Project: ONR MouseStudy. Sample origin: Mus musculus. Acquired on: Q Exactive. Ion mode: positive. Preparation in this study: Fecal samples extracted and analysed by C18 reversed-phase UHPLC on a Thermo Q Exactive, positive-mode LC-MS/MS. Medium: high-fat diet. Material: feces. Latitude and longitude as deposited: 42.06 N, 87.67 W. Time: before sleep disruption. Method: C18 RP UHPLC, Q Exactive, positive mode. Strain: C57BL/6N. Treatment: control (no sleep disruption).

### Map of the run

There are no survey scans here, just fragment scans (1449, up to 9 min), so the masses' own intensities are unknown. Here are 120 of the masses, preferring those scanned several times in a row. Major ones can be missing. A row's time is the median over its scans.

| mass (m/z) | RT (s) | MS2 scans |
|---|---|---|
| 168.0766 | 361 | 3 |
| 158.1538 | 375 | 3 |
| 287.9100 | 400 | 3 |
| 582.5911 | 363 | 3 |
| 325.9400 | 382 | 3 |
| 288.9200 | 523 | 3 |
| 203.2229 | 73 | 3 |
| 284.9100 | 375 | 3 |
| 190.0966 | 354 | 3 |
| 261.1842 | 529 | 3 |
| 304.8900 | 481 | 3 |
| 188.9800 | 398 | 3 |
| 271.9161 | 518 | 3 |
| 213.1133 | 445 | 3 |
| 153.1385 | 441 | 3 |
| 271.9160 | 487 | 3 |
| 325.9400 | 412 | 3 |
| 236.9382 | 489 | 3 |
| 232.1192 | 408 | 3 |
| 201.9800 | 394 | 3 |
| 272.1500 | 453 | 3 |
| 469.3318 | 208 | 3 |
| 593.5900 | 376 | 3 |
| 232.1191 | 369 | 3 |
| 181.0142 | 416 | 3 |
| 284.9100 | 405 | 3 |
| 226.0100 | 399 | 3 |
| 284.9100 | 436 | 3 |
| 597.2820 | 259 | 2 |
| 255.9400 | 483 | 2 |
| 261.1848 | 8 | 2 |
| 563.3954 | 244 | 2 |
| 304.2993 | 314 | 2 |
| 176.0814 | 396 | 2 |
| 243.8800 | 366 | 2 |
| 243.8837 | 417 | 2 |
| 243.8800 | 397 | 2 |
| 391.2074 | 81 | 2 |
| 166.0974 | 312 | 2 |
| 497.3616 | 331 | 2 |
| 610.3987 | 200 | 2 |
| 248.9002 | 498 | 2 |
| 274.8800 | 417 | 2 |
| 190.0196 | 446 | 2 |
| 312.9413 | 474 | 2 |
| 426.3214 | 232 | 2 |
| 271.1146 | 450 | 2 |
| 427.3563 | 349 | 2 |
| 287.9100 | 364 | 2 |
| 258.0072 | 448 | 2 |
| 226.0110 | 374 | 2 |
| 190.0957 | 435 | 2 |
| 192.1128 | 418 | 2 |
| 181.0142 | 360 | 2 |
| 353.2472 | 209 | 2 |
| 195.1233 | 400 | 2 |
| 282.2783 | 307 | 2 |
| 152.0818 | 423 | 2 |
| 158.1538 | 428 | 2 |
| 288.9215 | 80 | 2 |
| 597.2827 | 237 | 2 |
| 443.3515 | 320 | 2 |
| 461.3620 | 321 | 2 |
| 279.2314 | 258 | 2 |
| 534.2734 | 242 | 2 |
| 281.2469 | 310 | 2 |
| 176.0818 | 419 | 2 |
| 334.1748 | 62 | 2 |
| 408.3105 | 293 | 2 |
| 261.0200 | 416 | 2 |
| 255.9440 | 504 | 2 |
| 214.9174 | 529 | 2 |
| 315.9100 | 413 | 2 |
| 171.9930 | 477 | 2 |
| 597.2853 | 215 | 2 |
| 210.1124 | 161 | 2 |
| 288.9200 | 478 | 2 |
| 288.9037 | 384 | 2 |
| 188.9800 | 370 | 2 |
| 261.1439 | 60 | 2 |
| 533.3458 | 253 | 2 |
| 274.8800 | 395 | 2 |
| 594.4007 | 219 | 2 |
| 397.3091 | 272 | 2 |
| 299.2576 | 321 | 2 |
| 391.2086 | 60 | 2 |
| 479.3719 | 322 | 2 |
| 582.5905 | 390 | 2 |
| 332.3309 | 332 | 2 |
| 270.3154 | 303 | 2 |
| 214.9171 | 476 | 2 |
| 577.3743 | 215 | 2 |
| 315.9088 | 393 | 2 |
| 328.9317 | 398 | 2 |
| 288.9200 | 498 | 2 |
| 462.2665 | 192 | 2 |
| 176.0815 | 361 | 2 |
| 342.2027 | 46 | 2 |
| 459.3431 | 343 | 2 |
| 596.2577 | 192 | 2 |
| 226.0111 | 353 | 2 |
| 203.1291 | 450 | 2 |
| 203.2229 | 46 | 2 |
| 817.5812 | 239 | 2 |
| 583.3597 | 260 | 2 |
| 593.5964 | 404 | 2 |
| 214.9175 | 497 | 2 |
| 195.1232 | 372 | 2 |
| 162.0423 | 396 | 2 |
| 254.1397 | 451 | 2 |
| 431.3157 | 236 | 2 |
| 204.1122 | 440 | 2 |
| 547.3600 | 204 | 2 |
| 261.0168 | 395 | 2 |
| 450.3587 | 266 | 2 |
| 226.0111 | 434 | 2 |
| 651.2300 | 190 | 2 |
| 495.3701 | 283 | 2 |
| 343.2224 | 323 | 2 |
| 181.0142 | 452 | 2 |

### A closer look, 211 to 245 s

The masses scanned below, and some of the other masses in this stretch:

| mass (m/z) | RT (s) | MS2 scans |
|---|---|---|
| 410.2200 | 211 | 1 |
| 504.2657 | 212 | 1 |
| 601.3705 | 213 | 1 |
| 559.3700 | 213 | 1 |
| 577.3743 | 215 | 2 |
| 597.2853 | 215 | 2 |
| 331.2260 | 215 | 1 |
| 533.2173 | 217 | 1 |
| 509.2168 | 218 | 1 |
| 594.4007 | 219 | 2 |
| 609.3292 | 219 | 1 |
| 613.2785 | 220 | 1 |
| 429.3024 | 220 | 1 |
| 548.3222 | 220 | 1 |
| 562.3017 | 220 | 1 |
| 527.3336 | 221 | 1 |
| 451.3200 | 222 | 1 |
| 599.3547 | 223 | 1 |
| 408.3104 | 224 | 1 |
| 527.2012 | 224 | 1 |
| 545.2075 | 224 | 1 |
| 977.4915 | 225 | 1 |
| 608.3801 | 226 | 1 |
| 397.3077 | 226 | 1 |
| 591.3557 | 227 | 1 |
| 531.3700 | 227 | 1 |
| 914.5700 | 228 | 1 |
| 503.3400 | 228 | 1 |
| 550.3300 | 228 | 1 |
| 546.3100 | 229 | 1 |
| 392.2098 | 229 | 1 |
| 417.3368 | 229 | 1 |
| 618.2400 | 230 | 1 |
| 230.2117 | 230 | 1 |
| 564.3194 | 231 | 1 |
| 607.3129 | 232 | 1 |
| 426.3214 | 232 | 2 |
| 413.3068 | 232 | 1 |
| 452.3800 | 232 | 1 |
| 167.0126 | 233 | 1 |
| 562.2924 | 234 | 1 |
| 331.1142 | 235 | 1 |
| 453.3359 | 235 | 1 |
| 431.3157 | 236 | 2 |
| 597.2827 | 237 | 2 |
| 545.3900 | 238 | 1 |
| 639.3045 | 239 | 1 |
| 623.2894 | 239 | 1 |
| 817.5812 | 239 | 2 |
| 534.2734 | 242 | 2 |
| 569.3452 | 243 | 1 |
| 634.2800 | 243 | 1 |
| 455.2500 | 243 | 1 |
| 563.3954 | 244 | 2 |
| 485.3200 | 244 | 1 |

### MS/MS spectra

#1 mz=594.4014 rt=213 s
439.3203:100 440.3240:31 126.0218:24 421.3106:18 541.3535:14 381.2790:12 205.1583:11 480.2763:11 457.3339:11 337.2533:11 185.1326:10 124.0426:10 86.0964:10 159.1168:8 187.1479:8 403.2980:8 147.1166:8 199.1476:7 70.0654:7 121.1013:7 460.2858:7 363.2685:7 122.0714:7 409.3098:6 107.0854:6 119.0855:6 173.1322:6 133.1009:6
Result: Ion C33H56NO8+, likely [M+NH4]+ of C33H52O8; structure open. Some main peaks are unassigned, so the spectrum may be mixed.

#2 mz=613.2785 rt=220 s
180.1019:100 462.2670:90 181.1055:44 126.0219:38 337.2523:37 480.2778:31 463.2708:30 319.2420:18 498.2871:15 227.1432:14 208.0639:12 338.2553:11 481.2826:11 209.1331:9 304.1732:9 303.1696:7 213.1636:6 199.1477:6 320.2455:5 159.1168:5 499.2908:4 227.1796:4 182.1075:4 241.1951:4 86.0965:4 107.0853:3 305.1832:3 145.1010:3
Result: [M+NH4]+ of C26H45NO10S2; a weak lead is 3-Sulfocholyltaurine, CC(CCC(=O)NCCS(=O)(=O)O)C1CCC2C3C(O)CC4CC(OS(=O)(=O)O)CCC4(C)C3CC(O)C12C or something close to it. Estimated probability 0.51.
Peak assignments: m/z 126.0219 C2H8NO3S+; m/z 159.1168 C12H15+; m/z 180.1019 C10H14NO2+; m/z 199.1477 C15H19+; m/z 208.0639 C7H14NO4S+; m/z 213.1636 C16H21+; m/z 227.1432 C16H19O+; m/z 303.1696 C17H23N2O3+; m/z 304.1732 C18H26NOS+; m/z 462.2670 C22H40NO9+ loss of C4H9NOS2; m/z 480.2778 C22H42NO10+ loss of C4H7NS2
Candidates for C26H45NO10S2 [M+NH4]+, with the chance of each: 3-Sulfocholyltaurine, CC(CCC(=O)NCCS(=O)(=O)O)C1CCC2C3C(O)CC4CC(OS(=O)(=O)O)CCC4(C)C3CC(O)C12C, p=0.13; CC(CCC(=O)NCCS(=O)(=O)O)C1CCC2C3C(OS(=O)(=O)O)CC4CC(O)CCC4(C)C3CC(O)C12C, p=0.06; CC(CCC(=O)NCCS(=O)(=O)O)C1CCC2C3C(OS(=O)(=O)O)C(O)C4CC(O)CCC4(C)C3CCC12C, p=0.04; not listed, p=0.77

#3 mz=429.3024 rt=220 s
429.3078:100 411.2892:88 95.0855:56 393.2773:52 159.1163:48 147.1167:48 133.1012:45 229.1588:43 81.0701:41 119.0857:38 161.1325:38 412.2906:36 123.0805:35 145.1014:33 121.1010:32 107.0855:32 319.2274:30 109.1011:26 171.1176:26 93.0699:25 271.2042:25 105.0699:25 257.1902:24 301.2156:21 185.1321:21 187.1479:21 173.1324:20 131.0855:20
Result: Small ions: 173.1324 C13H17+, 171.1176 C13H15+, 161.1325 C12H17+, 159.1163 C12H15+, 147.1167 C11H15+, 145.1014 C11H13+, 133.1012 C10H13+, 131.0855 C10H11+, 121.1010 C9H13+, 119.0857 C9H11+, 109.1011 C8H13+, 107.0855 C8H11+, 105.0699 C8H9+, 95.0855 C7H11+, 93.0699 C7H9+, 81.0701 C6H9+.

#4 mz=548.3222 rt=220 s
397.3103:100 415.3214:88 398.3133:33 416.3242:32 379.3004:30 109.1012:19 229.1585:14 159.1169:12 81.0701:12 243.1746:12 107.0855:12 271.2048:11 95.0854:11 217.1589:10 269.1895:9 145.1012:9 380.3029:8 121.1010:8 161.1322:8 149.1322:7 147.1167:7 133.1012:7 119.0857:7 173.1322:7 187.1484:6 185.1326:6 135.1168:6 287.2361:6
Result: Ion C27H50NO8S+, likely [M+NH4]+ of C27H46O8S; structure open.

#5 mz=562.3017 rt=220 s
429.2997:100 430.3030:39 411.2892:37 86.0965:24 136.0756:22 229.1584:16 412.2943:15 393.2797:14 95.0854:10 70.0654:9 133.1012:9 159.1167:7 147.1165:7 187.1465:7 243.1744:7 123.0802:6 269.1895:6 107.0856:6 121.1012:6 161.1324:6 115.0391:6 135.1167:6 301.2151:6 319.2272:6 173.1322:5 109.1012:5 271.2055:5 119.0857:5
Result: Composition C27H48NO9S+; not identified further.

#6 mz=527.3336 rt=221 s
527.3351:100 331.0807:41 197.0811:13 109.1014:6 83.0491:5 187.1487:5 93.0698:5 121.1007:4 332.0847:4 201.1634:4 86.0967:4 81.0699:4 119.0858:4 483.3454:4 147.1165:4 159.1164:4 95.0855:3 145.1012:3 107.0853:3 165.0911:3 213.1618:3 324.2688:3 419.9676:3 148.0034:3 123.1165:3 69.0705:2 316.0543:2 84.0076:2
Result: Ion C30H48NaO6+, likely [M+Na]+ of C30H48O6; structure open.

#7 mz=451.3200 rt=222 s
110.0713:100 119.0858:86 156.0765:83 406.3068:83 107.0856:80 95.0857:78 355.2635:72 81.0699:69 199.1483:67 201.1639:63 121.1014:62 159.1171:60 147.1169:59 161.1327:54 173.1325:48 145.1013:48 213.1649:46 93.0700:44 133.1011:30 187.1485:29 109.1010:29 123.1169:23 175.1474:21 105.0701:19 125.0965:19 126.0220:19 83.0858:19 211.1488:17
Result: Best ion formula, uncertain: C30H43O3+. Estimated probability 0.73.
Peak assignments: m/z 81.0699 C6H9+; m/z 83.0858 C6H11+; m/z 93.0700 C7H9+; m/z 95.0857 C7H11+; m/z 105.0701 C8H9+; m/z 107.0856 C8H11+; m/z 109.1010 C8H13+; m/z 119.0858 C9H11+; m/z 121.1014 C9H13+; m/z 123.1169 C9H15+; m/z 125.0965 C8H13O+; m/z 133.1011 C10H13+; m/z 145.1013 C11H13+; m/z 147.1169 C11H15+; m/z 159.1171 C12H15+; m/z 161.1327 C12H17+; m/z 173.1325 C13H17+; m/z 175.1474 C13H19+; m/z 187.1485 C14H19+; m/z 199.1483 C15H19+; m/z 201.1639 C15H21+; m/z 211.1488 C16H19+; m/z 213.1649 C16H21+; m/z 355.2635 C24H35O2+ loss of C6H8O

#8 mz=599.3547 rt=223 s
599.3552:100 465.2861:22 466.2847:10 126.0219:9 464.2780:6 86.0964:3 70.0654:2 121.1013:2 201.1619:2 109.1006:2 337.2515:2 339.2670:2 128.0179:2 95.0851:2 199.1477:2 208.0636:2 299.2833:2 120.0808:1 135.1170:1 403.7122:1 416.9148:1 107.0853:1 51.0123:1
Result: Elutes with scan 1, and together they fit one molecule, C33H52O8, as [M+NH4]+ there and [M+Na]+ here. From this scan alone: Small ions: 135.1170 C10H15+, 121.1013 C9H13+, 120.0808 C8H10N+, 109.1006 C8H13+, 107.0853 C8H11+, 95.0851 C7H11+, 86.0964 C5H12N+, 70.0654 C4H8N+.

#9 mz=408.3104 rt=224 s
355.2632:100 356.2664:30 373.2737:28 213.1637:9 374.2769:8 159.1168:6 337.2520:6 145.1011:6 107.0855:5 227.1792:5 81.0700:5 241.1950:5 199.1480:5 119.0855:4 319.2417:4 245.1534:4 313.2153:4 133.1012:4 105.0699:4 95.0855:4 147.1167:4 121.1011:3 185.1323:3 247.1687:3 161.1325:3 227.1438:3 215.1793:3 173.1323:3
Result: [M+NH4]+ of C24H38O4; a weak lead is 7alpha-hydroxy-3-oxo-5beta-cholan-24-oate, CC(CCC(=O)O)C1CCC2C3C(O)CC4CC(=O)CCC4(C)C3CCC12C or something close to it. Estimated probability 0.69. Likely class: Steroids and steroid derivatives.
Peak assignments: m/z 81.0700 C6H9+; m/z 107.0855 C8H11+; m/z 119.0855 C9H11+; m/z 133.1012 C10H13+; m/z 145.1011 C11H13+; m/z 159.1168 C12H15+; m/z 199.1480 C15H19+; m/z 213.1637 C16H21+; m/z 313.2153 C21H29O2+; m/z 319.2417 C24H31+; m/z 337.2520 C24H33O+; m/z 355.2632 C24H35O2+ loss of 2 H2O + NH3; m/z 373.2737 C24H37O3+ loss of H2O + NH3

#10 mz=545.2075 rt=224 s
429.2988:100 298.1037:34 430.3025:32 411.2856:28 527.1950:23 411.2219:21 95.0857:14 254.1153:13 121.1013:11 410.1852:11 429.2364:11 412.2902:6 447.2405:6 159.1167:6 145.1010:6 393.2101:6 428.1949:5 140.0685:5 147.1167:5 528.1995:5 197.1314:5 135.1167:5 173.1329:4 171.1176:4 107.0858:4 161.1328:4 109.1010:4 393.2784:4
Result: Small ions: 159.1167 C12H15+, 147.1167 C11H15+, 145.1010 C11H13+, 135.1167 C10H15+, 121.1013 C9H13+, 95.0857 C7H11+.

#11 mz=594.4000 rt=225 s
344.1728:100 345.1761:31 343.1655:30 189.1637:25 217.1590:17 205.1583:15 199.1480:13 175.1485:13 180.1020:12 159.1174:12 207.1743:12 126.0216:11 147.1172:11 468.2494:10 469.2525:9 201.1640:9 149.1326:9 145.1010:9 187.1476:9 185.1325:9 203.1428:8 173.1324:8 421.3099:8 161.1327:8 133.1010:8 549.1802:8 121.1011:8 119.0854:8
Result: Composition C33H56NO8+; not identified further. This scan alone may not settle the call.

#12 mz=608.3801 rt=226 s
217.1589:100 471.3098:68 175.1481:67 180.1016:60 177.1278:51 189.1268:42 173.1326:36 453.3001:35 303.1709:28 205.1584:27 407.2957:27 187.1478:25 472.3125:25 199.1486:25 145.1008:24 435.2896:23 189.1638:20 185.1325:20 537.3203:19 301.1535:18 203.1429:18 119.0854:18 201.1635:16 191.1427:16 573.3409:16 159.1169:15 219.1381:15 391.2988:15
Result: Small ions: 173.1326 C13H17+, 159.1169 C12H15+, 145.1008 C11H13+, 119.0854 C9H11+.

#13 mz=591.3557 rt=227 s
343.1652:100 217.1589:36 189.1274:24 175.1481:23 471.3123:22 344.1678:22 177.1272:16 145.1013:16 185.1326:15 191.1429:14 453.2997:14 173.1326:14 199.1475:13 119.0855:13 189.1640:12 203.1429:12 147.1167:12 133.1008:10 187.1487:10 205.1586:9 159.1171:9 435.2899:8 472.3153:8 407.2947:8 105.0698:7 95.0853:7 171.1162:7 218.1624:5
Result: Tentative formulas, best first: C30H57O7P2+, score 0.14. Small ions: 173.1326 C13H17+, 171.1162 C13H15+, 159.1171 C12H15+, 147.1167 C11H15+, 145.1013 C11H13+, 133.1008 C10H13+, 119.0855 C9H11+, 105.0698 C8H9+, 95.0853 C7H11+.

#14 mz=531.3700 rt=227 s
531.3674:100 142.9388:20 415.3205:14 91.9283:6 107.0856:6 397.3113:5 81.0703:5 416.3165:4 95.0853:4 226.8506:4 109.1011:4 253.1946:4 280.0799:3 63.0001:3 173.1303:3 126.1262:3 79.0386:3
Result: Small ions: 109.1011 C8H13+, 107.0856 C8H11+, 95.0853 C7H11+, 81.0703 C6H9+, 79.0386 C2H7O3+.

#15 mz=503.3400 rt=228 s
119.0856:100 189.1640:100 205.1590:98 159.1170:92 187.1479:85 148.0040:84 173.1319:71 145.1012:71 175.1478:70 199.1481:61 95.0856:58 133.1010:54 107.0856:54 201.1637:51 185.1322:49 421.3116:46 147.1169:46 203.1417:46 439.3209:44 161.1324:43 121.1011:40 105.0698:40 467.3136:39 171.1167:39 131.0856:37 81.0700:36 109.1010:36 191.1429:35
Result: Small ions: 173.1319 C13H17+, 171.1167 C13H15+, 161.1324 C12H17+, 159.1170 C12H15+, 147.1169 C11H15+, 145.1012 C11H13+, 133.1010 C10H13+, 131.0856 C10H11+, 121.1011 C9H13+, 119.0856 C9H11+, 109.1010 C8H13+, 107.0856 C8H11+, 105.0698 C8H9+, 95.0856 C7H11+, 81.0700 C6H9+.

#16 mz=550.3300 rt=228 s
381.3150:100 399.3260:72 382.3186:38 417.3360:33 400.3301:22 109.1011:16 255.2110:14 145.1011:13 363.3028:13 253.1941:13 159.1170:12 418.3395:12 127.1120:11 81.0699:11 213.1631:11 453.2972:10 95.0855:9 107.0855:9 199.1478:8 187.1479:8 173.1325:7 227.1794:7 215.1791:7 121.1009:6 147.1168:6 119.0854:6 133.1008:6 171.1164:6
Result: Tentative formulas, best first: C29H48N3O5S+, score 0.09. Small ions: 173.1325 C13H17+, 171.1164 C13H15+, 159.1170 C12H15+, 147.1168 C11H15+, 145.1011 C11H13+, 133.1008 C10H13+, 127.1120 C8H15O+, 121.1009 C9H13+, 119.0854 C9H11+, 109.1011 C8H13+, 107.0855 C8H11+, 95.0855 C7H11+, 81.0699 C6H9+.

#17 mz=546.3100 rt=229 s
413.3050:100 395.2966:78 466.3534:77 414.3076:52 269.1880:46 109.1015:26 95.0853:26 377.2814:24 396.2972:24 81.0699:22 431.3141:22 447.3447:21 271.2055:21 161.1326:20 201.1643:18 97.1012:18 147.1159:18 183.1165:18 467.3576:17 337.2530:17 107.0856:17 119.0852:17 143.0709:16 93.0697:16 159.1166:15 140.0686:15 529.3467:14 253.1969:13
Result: Best ion formula, uncertain: C27H48NO8S+. This scan alone may not settle the call. Estimated probability 0.76.
Peak assignments: m/z 81.0699 C6H9+; m/z 93.0697 C7H9+; m/z 95.0853 C7H11+; m/z 97.1012 C7H13+; m/z 107.0856 C8H11+; m/z 109.1015 C8H13+; m/z 119.0852 C9H11+; m/z 143.0709 C7H11O3+; m/z 147.1159 C11H15+; m/z 159.1166 C12H15+; m/z 161.1326 C12H17+; m/z 183.1165 C14H15+; m/z 201.1643 C15H21+; m/z 253.1969 C16H29S+; m/z 271.2055 C19H27O+; m/z 337.2530 C24H33O+; m/z 395.2966 C24H43O2S+ loss of C3H5NO6; m/z 466.3534 C27H48NO5+ loss of SO3

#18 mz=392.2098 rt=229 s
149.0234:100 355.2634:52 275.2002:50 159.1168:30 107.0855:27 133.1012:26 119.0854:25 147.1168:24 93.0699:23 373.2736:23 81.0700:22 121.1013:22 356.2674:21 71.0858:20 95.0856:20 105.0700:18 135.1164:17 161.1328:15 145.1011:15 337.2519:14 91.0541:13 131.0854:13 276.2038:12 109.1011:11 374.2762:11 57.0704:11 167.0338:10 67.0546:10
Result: Best ion formula, uncertain: C18H34NO6S+. Estimated probability 0.74.
Peak assignments: m/z 57.0704 C4H9+; m/z 67.0546 C5H7+; m/z 71.0858 C5H11+; m/z 81.0700 C6H9+; m/z 91.0541 C7H7+; m/z 93.0699 C7H9+; m/z 95.0856 C7H11+; m/z 105.0700 C8H9+; m/z 107.0855 C8H11+; m/z 109.1011 C8H13+; m/z 119.0854 C9H11+; m/z 121.1013 C9H13+; m/z 131.0854 C10H11+; m/z 133.1012 C10H13+; m/z 135.1164 C10H15+; m/z 145.1011 C11H13+; m/z 147.1168 C11H15+; m/z 149.0234 C8H5O3+; m/z 159.1168 C12H15+; m/z 161.1328 C12H17+; m/z 167.0338 C8H7O4+

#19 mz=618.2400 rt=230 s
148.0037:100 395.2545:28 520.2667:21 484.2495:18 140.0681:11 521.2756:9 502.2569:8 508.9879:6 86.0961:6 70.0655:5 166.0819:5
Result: [M+Na]+ of C26H45NO10S2; a weak lead is 3-Sulfocholyltaurine, CC(CCC(=O)NCCS(=O)(=O)O)C1CCC2C3C(O)CC4CC(OS(=O)(=O)O)CCC4(C)C3CC(O)C12C or something close to it. Estimated probability 0.51. Likely class: Steroids and steroid derivatives.
Peak assignments: m/z 70.0655 C4H8N+; m/z 86.0961 C5H12N+; m/z 140.0681 C5H11NNaO2+; m/z 521.2756 C25H45O9S+ loss of CNNaOS
Candidates for C26H45NO10S2 [M+Na]+, with the chance of each: 3-Sulfocholyltaurine, CC(CCC(=O)NCCS(=O)(=O)O)C1CCC2C3C(O)CC4CC(OS(=O)(=O)O)CCC4(C)C3CC(O)C12C, p=0.14; CC(CCC(=O)NCCS(=O)(=O)O)C1CCC2C3C(OS(=O)(=O)O)CC4CC(O)CCC4(C)C3CC(O)C12C, p=0.09; CC(CCC(=O)NCCS(=O)(=O)O)C1CCC2C3C(OS(=O)(=O)O)C(O)C4CC(O)CCC4(C)C3CCC12C, p=0.07; not listed, p=0.70

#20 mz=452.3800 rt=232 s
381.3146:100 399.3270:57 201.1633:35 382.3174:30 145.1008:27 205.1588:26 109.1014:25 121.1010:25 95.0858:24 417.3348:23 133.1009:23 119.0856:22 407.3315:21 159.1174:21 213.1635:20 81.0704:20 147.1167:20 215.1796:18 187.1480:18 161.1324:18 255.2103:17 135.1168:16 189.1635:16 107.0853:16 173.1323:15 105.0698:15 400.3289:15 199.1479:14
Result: Small ions: 173.1323 C13H17+, 161.1324 C12H17+, 159.1174 C12H15+, 147.1167 C11H15+, 145.1008 C11H13+, 135.1168 C10H15+, 133.1009 C10H13+, 121.1010 C9H13+, 119.0856 C9H11+, 109.1014 C8H13+, 107.0853 C8H11+, 105.0698 C8H9+, 95.0858 C7H11+, 81.0704 C6H9+.

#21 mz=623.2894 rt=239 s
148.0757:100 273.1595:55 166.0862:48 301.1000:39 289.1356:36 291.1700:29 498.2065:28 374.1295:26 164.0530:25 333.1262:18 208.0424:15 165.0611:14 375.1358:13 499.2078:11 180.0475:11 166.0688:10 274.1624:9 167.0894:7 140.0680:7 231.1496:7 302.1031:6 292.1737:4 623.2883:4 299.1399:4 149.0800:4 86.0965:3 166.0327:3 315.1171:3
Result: Best ion formula, uncertain: C33H43N4O6S+. Estimated probability 0.66.
Peak assignments: m/z 148.0757 C9H10NO+; m/z 164.0530 C9H10NS+; m/z 166.0688 C9H12NS+; m/z 166.0862 C9H12NO2+; m/z 180.0475 C9H10NOS+; m/z 208.0424 C10H10NO2S+; m/z 231.1496 C14H19N2O+; m/z 273.1595 C16H21N2O2+; m/z 289.1356 C16H21N2OS+; m/z 291.1700 C16H23N2O3+; m/z 374.1295 C19H22N2O4S+•; m/z 498.2065 C26H32N3O5S+ loss of C7H11NO; m/z 623.2883 C33H43N4O6S+ (precursor)

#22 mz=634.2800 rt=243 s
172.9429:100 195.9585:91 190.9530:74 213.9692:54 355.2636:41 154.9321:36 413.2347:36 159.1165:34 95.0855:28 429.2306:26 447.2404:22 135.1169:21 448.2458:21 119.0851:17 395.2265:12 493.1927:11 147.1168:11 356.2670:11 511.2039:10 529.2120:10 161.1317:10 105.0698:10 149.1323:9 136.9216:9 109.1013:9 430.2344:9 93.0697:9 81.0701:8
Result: Small ions: 161.1317 C12H17+, 159.1165 C12H15+, 149.1323 C11H17+, 147.1168 C11H15+, 135.1169 C10H15+, 119.0851 C9H11+, 109.1013 C8H13+, 105.0698 C8H9+, 95.0855 C7H11+, 93.0697 C7H9+, 81.0701 C6H9+.

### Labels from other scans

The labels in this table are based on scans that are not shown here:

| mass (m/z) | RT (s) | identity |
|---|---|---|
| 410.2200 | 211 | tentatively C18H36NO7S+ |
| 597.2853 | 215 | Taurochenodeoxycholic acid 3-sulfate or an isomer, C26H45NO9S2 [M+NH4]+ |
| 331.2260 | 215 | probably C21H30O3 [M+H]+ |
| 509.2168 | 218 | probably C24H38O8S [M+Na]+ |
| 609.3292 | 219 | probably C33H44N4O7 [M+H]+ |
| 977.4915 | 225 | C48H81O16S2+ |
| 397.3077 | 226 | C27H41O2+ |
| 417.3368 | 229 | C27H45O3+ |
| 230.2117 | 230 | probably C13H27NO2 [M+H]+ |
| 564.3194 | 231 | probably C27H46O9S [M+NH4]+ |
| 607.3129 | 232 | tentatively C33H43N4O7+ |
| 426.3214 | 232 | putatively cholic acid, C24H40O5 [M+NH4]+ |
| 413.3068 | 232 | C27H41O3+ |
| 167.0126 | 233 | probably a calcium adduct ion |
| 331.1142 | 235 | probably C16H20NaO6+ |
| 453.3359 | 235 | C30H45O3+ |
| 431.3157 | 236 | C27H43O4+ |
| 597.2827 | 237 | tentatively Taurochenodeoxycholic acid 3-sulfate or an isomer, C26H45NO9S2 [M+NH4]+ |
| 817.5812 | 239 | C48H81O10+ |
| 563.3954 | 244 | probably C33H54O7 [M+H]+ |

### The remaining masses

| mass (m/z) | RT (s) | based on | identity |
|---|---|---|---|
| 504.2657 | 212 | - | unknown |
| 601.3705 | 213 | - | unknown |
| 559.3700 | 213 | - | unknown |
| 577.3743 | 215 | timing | probably [M+H]+ of the molecule that gives 594.4007 (C33H52O8) |
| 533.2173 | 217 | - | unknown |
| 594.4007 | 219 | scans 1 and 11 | probably C33H52O8 [M+NH4]+ (the spectrum may be mixed) |
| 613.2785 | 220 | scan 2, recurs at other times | tentatively 3-Sulfocholyltaurine or an isomer, C26H45NO10S2 [M+NH4]+ (perhaps background, or a peak's tail) |
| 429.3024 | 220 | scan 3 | unknown |
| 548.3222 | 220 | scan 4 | probably C27H46O8S [M+NH4]+ |
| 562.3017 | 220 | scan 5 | probably C27H48NO9S+ |
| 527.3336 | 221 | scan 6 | probably C30H48O6 [M+Na]+ |
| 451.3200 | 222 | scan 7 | tentatively C30H43O3+ |
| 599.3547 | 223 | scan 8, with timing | probably [M+Na]+ of the molecule that gives 594.4007 (C33H52O8) |
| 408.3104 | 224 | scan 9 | tentatively 7alpha-hydroxy-3-oxo-5beta-cholan-24-oate or an isomer, C24H38O4 [M+NH4]+ |
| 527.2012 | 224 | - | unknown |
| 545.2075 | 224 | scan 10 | unknown |
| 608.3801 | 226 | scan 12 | unknown |
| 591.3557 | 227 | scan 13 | unknown |
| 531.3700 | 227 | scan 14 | unknown |
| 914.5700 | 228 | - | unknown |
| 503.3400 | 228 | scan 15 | unknown |
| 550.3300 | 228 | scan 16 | unknown |
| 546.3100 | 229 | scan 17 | tentatively C27H48NO8S+ |
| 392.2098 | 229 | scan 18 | tentatively C18H34NO6S+ |
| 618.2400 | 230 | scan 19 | tentatively 3-Sulfocholyltaurine or an isomer, C26H45NO10S2 [M+Na]+ |
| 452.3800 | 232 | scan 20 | unknown |
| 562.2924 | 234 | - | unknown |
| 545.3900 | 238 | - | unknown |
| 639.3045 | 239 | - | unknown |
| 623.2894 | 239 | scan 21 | tentatively C33H43N4O6S+ |
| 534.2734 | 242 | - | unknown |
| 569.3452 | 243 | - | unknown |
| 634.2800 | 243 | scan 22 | unknown |
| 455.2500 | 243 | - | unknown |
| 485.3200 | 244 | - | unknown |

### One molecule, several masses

- At 219 s, 3 masses probably come from one molecule, C33H52O8: 594.4007 [M+NH4]+, 577.3743 [M+H]+ and 599.3547 [M+Na]+.